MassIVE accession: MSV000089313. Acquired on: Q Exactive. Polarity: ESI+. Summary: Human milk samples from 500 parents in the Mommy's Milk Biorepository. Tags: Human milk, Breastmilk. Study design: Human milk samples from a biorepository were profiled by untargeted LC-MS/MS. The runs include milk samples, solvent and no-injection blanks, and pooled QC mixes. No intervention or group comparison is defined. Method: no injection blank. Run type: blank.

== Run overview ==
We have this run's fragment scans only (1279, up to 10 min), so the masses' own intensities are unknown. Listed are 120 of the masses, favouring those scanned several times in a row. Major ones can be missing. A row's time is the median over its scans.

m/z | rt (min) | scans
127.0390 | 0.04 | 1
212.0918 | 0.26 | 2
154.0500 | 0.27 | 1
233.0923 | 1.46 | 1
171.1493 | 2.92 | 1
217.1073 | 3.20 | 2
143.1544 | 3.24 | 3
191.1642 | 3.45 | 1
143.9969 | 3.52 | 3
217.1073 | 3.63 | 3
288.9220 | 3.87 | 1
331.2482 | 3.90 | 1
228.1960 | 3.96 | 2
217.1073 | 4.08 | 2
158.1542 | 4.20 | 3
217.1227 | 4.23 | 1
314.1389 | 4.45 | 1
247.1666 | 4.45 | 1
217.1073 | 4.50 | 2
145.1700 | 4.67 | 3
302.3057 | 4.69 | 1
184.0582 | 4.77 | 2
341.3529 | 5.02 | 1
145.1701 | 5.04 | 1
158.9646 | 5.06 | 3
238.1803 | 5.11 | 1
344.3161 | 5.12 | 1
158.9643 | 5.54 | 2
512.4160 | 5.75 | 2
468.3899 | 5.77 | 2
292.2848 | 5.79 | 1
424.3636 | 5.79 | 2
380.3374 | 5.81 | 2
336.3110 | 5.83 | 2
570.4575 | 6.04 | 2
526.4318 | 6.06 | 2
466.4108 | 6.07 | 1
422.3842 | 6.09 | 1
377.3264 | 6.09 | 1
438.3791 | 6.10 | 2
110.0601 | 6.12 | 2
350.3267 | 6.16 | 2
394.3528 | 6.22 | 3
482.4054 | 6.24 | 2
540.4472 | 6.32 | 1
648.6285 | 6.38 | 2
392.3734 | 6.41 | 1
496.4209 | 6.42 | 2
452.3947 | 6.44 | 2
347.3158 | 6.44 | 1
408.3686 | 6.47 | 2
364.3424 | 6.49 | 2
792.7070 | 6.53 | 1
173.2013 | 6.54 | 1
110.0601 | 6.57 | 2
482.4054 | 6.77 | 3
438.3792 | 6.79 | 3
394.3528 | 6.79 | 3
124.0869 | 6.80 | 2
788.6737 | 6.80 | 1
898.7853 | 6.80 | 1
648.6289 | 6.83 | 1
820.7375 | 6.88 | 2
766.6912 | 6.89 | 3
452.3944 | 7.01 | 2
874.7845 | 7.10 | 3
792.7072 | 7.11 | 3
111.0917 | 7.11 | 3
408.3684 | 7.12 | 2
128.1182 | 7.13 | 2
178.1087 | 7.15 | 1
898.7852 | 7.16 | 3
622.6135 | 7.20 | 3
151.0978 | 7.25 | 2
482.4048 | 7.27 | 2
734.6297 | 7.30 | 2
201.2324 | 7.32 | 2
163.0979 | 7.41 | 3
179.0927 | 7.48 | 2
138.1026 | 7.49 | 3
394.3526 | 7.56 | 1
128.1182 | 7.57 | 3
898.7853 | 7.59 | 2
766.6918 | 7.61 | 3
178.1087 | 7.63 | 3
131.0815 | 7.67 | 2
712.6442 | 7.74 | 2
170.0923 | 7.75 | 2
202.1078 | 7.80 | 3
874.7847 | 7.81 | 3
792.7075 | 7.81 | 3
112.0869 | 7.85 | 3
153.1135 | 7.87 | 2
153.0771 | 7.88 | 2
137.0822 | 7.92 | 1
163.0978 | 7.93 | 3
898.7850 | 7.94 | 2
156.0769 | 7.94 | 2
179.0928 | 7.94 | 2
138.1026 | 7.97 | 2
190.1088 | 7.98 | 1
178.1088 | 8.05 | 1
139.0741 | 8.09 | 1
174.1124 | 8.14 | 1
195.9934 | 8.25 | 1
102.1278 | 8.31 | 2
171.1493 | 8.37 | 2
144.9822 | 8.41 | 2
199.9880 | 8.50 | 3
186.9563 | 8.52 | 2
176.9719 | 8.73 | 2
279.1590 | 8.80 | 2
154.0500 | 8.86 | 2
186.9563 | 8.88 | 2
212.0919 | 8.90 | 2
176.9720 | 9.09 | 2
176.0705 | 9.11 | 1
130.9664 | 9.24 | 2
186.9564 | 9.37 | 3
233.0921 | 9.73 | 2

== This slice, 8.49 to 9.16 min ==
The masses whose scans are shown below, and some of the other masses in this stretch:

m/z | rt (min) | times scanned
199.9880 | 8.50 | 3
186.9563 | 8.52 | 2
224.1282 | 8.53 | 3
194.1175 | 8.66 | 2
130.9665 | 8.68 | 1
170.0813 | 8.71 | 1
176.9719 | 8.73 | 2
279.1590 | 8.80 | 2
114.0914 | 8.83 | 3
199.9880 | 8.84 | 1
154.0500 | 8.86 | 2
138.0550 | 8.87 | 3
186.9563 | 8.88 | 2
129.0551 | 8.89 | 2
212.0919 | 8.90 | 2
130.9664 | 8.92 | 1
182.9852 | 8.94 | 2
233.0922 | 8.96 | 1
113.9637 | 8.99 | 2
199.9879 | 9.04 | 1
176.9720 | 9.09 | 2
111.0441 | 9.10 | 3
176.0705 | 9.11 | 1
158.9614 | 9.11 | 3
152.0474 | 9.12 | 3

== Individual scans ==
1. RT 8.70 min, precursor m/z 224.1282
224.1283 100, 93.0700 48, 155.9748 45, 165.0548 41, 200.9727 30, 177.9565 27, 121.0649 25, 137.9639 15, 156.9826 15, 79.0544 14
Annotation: Best ion formula, uncertain: C12H18NO3+.

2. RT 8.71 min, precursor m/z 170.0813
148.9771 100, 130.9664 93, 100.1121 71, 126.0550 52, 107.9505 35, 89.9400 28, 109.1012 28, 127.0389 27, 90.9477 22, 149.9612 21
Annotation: Best ion formula, uncertain: C8H12NO3+. Another ion of the same compound would help confirm this. Much of the strong signal is not assigned to this ion.

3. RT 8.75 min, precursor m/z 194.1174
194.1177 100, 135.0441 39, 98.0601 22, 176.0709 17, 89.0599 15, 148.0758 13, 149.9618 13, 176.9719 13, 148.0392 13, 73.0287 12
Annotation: Best ion formula, uncertain: C11H16NO2+.

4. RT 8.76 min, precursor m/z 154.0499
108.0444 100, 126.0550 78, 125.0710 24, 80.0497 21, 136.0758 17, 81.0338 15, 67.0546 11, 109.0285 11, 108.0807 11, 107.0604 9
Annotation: Ion C7H8NO3+, likely [M+H]+ of C7H7NO3; structure open. Estimated probability 0.81.
Peak assignments: m/z 67.0546 C5H7+; m/z 80.0497 C5H6N+; m/z 81.0338 C5H5O+; m/z 108.0444 C6H6NO+; m/z 109.0285 C6H5O2+; m/z 126.0550 C6H8NO2+

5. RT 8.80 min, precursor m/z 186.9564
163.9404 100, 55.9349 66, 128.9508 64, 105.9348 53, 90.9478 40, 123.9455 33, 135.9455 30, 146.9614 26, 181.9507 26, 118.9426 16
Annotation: Likely inorganic or metal-containing ion. Estimated probability 0.80.

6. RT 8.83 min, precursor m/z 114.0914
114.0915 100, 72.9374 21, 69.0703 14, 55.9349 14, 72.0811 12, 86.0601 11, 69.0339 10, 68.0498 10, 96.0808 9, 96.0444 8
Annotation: Ion C6H12NO+, likely [M+H]+ of C6H11NO; structure open. Estimated probability 0.91.
Ranked candidates: Caprolactam, OC1=NCCCCC1 as [M+H]+: 0.07; Leucine, CC(C)CC(N)C(=O)O as [M+H-H2O]+: 0.05; 5-oxa-1-azaspiro[3.4]octane, C1COC2(C1)CCN2 as [M+H]+: 0.03; none of these: 0.85
Peak assignments: m/z 68.0498 C4H6N+; m/z 69.0339 C4H5O+; m/z 69.0703 C5H9+; m/z 72.0811 C4H10N+; m/z 86.0601 C4H8NO+; m/z 96.0808 C6H10N+; m/z 114.0915 C6H12NO+ (precursor)

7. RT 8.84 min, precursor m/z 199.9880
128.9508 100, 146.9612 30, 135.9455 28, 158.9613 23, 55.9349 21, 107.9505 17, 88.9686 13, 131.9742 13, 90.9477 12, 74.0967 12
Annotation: Likely inorganic or metal-containing ion. Estimated probability 0.80.

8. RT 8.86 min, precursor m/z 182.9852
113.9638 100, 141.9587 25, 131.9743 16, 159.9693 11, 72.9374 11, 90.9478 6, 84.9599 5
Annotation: Likely inorganic or metal-containing ion. Estimated probability 0.80.

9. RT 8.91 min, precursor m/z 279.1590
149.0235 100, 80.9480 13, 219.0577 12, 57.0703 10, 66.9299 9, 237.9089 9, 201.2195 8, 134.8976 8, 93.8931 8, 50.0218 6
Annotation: By mass alone: 57.0703 C4H9+. Formula candidates: C16H23O4+ 0.31.

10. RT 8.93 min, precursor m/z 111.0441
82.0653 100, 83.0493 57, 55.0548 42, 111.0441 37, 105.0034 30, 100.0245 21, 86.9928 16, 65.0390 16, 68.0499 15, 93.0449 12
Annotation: Ion C6H7O2+, likely [M+H]+ of C6H6O2; structure open.

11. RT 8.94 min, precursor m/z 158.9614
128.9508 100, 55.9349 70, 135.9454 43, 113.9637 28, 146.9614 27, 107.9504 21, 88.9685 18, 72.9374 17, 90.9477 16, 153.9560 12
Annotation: Likely salt cluster ion. Estimated probability 0.80.

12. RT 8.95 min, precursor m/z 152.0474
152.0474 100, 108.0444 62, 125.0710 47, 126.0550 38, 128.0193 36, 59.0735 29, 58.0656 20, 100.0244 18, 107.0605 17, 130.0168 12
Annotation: Best ion formula, uncertain: C6H11KNO+. Another ion of the same compound would help confirm this. Much of the strong signal is not assigned to this ion.

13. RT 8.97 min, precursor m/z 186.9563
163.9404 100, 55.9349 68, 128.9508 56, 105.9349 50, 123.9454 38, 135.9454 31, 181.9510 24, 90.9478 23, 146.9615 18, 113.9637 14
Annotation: Likely inorganic or metal-containing ion. Estimated probability 0.80.

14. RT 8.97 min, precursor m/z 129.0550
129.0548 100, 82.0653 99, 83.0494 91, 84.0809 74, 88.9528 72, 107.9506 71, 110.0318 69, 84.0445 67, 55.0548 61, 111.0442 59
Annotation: Mass differences fit H2O to 111.0442, CH2O2 to 83.0494, C2H2O3 to 55.0548. By mass alone: 111.0442 C6H7O2+, 84.0445 C4H6NO+, 83.0494 C5H7O+. Often a marker: 84.0445 (glutamate or glutamine fragment); isomers are possible.

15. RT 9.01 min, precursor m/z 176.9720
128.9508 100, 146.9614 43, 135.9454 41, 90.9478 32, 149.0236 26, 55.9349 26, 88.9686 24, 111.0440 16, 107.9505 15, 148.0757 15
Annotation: Likely iron adduct ion: FeC3H7NO4+. Estimated probability 0.92.

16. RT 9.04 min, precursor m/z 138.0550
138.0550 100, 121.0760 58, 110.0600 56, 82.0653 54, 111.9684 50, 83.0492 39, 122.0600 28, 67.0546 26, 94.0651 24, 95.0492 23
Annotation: Ion formula C7H8NO2+; adduct and structure open. Estimated probability 0.99.
Peak assignments: m/z 67.0546 C5H7+; m/z 82.0653 C5H8N+; m/z 83.0492 C5H7O+; m/z 94.0651 C6H8N+; m/z 95.0492 C6H7O+; m/z 110.0600 C6H8NO+; m/z 138.0550 C7H8NO2+ (precursor)

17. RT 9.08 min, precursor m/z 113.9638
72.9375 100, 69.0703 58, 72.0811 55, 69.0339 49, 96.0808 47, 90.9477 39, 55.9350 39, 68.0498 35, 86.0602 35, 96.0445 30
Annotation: Likely iron adduct ion: FeC2H4NO+. This scan alone may not settle the call. Estimated probability 0.95.

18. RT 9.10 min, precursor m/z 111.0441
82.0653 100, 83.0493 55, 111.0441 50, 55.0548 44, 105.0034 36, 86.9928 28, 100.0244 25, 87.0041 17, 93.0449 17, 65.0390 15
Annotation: Mass differences fit CO to 83.0493, CH2O2 to 65.0390. By mass alone: 83.0493 C5H7O+, 65.0390 C5H5+, 55.0548 C4H7+.

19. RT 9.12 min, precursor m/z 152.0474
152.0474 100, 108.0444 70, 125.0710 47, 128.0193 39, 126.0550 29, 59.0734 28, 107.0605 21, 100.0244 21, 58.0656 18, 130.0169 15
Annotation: Best ion formula, uncertain: C6H11KNO+. Another ion of the same compound would help confirm this. Much of the strong signal is not assigned to this ion.

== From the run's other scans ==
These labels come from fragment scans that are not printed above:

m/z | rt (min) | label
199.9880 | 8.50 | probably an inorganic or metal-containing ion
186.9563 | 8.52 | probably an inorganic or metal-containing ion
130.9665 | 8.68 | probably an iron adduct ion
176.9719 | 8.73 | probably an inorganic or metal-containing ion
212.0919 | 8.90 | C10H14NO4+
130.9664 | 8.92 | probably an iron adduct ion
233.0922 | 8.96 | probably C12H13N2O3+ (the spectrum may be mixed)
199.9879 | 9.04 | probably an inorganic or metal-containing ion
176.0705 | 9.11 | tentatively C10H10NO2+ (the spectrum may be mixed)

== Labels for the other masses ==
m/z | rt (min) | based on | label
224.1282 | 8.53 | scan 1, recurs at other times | tentatively C12H18NO3+ (perhaps background, or a peak's tail)
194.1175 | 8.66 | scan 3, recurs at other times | tentatively C11H16NO2+ (perhaps background, or a peak's tail)
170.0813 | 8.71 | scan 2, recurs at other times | tentatively C8H12NO3+ (the spectrum may be mixed) (perhaps background, or a peak's tail)
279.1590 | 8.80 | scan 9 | unassigned
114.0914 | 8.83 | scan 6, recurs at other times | probably C6H11NO [M+H]+ (perhaps background, or a peak's tail)
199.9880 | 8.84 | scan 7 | probably an inorganic or metal-containing ion
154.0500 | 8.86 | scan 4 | probably C7H7NO3 [M+H]+
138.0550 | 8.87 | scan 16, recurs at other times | C7H8NO2+ (perhaps background, or a peak's tail)
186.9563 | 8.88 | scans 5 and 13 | probably an inorganic or metal-containing ion
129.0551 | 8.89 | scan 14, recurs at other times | unassigned (perhaps background, or a peak's tail)
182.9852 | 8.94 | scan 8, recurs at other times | probably an inorganic or metal-containing ion (perhaps background, or a peak's tail)
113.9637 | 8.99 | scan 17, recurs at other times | probably an iron adduct ion (perhaps background, or a peak's tail)
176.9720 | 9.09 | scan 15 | probably an iron adduct ion
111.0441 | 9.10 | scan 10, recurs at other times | probably C6H6O2 [M+H]+ (perhaps background, or a peak's tail)
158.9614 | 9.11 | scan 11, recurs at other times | probably a salt cluster ion (perhaps background, or a peak's tail)
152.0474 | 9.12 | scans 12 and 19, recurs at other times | tentatively C6H11KNO+ (the spectrum may be mixed) (perhaps background, or a peak's tail)